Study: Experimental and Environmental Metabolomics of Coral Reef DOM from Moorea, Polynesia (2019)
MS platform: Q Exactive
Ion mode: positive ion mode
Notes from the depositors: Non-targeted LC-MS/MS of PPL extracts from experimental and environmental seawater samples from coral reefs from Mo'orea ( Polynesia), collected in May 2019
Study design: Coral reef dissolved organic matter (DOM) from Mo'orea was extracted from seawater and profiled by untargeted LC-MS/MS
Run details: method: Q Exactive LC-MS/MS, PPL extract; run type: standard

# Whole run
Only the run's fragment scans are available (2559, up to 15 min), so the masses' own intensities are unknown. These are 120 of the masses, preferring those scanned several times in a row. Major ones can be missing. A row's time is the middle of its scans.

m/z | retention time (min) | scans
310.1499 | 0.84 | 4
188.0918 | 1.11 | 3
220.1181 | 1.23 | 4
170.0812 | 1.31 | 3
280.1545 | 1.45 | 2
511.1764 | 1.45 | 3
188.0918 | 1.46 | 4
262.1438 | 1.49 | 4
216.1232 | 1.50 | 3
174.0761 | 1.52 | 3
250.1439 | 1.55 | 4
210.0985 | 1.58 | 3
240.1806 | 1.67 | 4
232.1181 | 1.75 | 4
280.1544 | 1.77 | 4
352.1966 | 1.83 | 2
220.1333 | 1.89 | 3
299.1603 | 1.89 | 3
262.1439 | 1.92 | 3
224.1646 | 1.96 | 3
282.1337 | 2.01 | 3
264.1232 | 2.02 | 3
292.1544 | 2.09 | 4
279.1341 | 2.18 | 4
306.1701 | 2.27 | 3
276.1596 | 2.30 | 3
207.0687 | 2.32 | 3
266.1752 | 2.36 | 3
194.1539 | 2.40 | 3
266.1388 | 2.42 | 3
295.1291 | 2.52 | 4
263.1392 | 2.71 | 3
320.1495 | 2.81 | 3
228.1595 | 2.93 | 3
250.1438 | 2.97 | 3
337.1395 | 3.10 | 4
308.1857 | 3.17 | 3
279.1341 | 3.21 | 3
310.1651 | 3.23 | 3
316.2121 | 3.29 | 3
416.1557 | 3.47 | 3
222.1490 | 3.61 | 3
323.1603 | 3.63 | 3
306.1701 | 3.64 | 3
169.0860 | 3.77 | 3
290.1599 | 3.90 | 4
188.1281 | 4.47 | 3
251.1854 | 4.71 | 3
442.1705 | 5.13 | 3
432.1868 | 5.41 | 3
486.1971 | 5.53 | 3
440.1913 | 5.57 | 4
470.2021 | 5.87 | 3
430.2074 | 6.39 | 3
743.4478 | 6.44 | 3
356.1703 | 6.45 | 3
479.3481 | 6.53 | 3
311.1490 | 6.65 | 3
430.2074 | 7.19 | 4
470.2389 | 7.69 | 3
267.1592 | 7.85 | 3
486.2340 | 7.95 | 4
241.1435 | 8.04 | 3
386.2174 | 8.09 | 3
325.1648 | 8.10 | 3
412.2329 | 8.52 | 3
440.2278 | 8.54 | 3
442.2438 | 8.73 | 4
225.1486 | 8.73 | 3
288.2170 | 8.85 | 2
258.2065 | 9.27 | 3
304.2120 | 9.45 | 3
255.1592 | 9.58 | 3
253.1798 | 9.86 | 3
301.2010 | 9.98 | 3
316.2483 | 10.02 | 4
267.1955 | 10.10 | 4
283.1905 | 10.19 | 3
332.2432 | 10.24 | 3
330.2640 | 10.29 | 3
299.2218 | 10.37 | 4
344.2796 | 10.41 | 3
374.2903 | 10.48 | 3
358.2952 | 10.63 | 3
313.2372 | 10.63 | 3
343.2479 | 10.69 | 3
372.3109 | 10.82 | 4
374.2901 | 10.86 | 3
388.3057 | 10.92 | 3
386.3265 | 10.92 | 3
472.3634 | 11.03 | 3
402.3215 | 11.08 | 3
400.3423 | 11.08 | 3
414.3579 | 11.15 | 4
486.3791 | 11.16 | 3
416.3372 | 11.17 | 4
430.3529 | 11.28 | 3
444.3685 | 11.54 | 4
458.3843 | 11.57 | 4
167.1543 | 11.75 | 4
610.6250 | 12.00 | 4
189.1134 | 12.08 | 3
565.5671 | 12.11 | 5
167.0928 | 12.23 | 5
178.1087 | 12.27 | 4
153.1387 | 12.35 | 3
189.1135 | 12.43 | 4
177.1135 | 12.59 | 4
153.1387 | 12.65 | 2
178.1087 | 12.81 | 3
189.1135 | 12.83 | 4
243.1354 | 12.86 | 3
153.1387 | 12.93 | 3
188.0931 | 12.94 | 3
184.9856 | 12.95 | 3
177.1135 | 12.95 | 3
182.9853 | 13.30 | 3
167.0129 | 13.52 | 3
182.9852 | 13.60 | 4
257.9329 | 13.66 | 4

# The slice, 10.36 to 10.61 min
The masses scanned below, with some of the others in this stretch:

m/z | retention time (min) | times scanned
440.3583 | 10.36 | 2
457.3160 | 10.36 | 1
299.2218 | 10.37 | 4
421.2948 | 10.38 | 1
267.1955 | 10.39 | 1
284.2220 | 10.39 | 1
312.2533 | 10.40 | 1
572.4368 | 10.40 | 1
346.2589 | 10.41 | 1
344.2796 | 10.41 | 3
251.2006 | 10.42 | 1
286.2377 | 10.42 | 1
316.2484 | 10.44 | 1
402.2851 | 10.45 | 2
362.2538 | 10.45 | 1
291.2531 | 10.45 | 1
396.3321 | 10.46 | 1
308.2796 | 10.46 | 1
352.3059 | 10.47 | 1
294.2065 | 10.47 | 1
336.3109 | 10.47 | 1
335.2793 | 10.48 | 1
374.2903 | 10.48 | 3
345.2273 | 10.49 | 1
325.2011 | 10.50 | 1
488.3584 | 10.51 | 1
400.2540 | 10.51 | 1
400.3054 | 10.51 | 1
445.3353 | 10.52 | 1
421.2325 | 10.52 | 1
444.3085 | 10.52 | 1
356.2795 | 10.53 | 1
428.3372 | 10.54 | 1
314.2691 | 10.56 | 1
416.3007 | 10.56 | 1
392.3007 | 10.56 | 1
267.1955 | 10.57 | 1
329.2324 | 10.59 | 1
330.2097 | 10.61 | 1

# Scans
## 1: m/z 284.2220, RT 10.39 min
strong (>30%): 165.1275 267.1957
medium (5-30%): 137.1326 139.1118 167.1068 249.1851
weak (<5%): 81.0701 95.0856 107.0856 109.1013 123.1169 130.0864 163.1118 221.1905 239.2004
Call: Ion formula C16H30NO3+; adduct and structure open.

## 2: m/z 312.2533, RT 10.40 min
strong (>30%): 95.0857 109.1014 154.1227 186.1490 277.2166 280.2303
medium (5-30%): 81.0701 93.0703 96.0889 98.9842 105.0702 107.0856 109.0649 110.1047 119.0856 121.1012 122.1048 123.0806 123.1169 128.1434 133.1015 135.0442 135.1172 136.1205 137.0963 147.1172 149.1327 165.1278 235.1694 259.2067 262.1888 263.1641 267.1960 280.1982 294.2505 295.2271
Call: Ion formula C18H34NO3+; adduct and structure open.

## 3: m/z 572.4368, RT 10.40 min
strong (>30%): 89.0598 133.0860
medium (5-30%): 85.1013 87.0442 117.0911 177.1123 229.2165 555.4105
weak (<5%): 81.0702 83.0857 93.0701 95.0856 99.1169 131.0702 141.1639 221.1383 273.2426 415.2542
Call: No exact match. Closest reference: Polidocanol, CCCCCCCCCCCCOCCOCCOCCOCCOCCOCCOCCOCCOCCO ([M+NH4]+ 600.4681), shifted by -28.0313 (-C2H4). Ion C28H62NO10+, neutral C28H58O10. Probably C2H4 fewer (chain two carbons shorter); the site is not known. The formula is firmer than the structure.

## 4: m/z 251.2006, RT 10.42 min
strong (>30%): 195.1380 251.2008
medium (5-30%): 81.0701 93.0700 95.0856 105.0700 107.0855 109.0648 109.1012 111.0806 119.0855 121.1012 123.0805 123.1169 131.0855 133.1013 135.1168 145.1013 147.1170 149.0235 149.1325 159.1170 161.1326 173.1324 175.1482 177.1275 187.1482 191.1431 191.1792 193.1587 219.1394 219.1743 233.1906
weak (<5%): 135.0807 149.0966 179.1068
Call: Ion formula C16H27O2+; adduct and structure open.

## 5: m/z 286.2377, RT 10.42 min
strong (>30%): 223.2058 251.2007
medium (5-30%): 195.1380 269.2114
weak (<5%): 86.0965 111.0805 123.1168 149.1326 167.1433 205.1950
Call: Ion formula C16H32NO3+; adduct and structure open.

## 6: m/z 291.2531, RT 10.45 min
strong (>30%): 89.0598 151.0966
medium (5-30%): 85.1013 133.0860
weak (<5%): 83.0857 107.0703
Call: Ion formula C16H35O4+; adduct and structure open. Class: Organooxygen compounds.

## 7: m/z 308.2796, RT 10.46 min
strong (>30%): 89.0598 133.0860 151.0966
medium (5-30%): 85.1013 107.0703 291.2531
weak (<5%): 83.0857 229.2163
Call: Tentatively 2-[2-(2-decoxyethoxy)ethoxy]ethanol, CCCCCCCCCCOCCOCCOCCO or a related isomer (C16H34O4, [M+NH4]+). Class: Organooxygen compounds.

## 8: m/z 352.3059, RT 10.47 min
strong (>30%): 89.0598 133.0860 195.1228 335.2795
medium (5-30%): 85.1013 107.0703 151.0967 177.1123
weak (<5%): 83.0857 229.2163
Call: C18H42NO5+; most likely C18H38O5 as [M+NH4]+. No structure assigned. Class: Organooxygen compounds.
Possible structures for C18H38O5 [M+NH4]+ (probability):
2-[2-[2-(2-decoxyethoxy)ethoxy]ethoxy]ethanol, CCCCCCCCCCOCCOCCOCCOCCO (0.37)
2-[2-[2-[2-(8-methylnonoxy)ethoxy]ethoxy]ethoxy]ethanol, CC(C)CCCCCCCOCCOCCOCCOCCO (0.05)
none of these (0.58)

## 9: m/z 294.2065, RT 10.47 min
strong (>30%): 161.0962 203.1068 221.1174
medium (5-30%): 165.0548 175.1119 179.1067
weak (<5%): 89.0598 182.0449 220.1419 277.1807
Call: Ion formula C17H28NO3+; adduct and structure open. Class: Benzene and substituted derivatives.

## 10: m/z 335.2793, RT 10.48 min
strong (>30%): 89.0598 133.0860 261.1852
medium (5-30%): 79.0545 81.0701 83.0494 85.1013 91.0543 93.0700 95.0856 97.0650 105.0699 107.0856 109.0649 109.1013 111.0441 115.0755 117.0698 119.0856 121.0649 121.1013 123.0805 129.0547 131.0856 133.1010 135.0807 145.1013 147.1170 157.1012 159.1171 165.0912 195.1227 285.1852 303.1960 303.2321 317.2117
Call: Comes out with scan 8, and the two masses fit one molecule, C18H38O5, as [M+NH4]+ there and [M+H]+ here. That would make the ion C18H39O5+.
Possible structures for C18H38O5 [M+H]+ (probability):
2-[2-[2-(2-decoxyethoxy)ethoxy]ethoxy]ethanol, CCCCCCCCCCOCCOCCOCCOCCO (0.20)
none of these (0.80)

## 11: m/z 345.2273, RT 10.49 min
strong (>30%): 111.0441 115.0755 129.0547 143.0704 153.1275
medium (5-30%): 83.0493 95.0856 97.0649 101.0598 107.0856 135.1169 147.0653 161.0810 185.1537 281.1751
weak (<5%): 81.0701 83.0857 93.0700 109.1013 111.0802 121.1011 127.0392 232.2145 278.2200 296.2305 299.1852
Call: C18H33O6+; most likely C18H32O6 as [M+H]+. No structure assigned. Class: Fatty Acyls.

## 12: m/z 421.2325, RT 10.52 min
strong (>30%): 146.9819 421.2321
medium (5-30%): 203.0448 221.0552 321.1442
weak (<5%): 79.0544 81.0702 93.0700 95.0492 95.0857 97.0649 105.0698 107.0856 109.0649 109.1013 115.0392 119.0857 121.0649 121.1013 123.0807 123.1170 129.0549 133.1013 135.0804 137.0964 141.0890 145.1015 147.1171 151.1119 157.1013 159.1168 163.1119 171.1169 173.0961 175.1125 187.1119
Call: C18H39NaO7P+; most likely C18H39O7P as [M+Na]+. No structure assigned. Class: Organic phosphoric acids and derivatives.
Possible structures for C18H39O7P [M+Na]+ (probability):
Tri(butoxyethyl)phosphate, CCCCOCCOP(=O)(OCCOCCCC)OCCOCCCC (0.16)
none of these (0.84)

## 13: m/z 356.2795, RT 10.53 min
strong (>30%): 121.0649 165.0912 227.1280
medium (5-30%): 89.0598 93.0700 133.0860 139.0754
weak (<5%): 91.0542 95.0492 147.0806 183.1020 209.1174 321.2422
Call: Ion formula C20H38NO4+; adduct and structure open. Class: Benzene and substituted derivatives.

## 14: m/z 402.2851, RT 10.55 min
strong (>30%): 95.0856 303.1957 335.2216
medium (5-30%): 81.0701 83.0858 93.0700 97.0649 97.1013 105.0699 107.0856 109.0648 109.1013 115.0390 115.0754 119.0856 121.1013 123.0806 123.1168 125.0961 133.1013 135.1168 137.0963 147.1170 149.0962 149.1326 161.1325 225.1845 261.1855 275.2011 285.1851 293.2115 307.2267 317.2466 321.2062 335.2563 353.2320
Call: C21H40NO6+; most likely C21H36O6 as [M+NH4]+. No structure assigned.

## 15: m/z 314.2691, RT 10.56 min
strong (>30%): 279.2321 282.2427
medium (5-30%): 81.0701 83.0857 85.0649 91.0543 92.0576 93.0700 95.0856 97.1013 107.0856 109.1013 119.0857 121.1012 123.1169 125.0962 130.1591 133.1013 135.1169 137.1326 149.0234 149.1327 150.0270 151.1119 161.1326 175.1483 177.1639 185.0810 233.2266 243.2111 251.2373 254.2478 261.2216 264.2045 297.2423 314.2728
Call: Ion formula C18H36NO3+; adduct and structure open.

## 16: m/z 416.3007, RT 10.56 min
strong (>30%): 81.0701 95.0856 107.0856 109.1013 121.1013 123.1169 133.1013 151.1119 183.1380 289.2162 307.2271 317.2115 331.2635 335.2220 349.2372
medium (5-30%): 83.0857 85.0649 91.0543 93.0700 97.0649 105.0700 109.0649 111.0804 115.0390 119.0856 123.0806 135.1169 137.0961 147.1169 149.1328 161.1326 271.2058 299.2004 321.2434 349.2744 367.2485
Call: C22H42NO6+; most likely C22H38O6 as [M+NH4]+. No structure assigned.

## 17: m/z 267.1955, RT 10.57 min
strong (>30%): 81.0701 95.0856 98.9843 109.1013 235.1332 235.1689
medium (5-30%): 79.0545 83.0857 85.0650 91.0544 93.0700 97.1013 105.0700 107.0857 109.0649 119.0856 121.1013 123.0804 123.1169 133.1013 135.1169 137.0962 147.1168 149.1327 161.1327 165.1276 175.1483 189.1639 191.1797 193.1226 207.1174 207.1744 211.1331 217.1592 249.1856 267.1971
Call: Ion formula C16H27O3+; adduct and structure open. May be an in-source fragment.

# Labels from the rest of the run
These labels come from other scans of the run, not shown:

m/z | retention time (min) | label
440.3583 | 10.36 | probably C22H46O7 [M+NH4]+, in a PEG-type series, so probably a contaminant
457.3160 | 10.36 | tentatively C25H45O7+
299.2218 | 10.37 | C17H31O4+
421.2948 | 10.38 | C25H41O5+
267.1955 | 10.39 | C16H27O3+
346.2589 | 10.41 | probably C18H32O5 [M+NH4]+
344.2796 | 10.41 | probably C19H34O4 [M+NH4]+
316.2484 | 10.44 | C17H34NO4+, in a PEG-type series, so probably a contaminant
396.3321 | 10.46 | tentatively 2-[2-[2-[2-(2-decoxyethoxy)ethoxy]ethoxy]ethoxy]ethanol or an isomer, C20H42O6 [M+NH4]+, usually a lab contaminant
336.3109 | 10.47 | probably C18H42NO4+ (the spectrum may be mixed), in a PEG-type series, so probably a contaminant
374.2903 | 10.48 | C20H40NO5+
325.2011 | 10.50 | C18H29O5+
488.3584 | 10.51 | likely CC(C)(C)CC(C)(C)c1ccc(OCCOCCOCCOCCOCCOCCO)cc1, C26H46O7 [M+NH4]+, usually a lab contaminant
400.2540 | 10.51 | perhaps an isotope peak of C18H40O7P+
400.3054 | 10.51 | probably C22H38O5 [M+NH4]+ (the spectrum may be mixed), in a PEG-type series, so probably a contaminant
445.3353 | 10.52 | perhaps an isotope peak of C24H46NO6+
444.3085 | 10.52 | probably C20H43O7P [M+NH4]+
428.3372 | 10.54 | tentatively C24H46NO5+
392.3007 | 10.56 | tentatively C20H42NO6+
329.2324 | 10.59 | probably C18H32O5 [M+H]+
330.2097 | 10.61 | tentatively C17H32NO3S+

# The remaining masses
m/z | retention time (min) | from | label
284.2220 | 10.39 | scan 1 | C16H30NO3+
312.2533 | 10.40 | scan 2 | C18H34NO3+, in a PEG-type series, so probably a contaminant
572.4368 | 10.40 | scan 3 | probably C28H58O10 [M+NH4]+, in a PEG-type series, so probably a contaminant
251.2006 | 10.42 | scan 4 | C16H27O2+
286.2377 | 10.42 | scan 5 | C16H32NO3+
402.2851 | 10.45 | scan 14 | probably C21H36O6 [M+NH4]+
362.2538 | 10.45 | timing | probably [M+NH4]+ of the molecule that gives 345.2273 (C18H32O6)
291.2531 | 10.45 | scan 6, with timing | probably [M+H]+ of the molecule that gives 308.2796 (tentatively 2-[2-(2-decoxyethoxy)ethoxy]ethanol or an isomer), usually a lab contaminant
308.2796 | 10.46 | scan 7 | tentatively 2-[2-(2-decoxyethoxy)ethoxy]ethanol or an isomer, C16H34O4 [M+NH4]+, usually a lab contaminant
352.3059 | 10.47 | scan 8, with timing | probably [M+NH4]+ of the molecule that gives 335.2793 (C18H38O5)
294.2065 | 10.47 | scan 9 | C17H28NO3+
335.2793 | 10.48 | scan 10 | probably C18H38O5 [M+H]+
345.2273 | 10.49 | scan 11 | probably C18H32O6 [M+H]+
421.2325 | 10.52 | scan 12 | probably C18H39O7P [M+Na]+
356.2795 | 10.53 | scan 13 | C20H38NO4+, in a PEG-type series, so probably a contaminant
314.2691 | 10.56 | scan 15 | C18H36NO3+
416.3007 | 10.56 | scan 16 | probably C22H38O6 [M+NH4]+
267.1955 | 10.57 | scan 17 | C16H27O3+

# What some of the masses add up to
- At 10.46 min, 2 masses probably come from one molecule, tentatively 2-[2-(2-decoxyethoxy)ethoxy]ethanol or an isomer (C16H34O4), usually a lab contaminant: 308.2796 [M+NH4]+ and 291.2531 [M+H]+.
- At 10.48 min, 2 masses probably come from one molecule, C18H38O5: 335.2793 [M+H]+ and 352.3059 [M+NH4]+.
- At 10.49 min, 2 masses probably come from one molecule, C18H32O6: 345.2273 [M+H]+ and 362.2538 [M+NH4]+.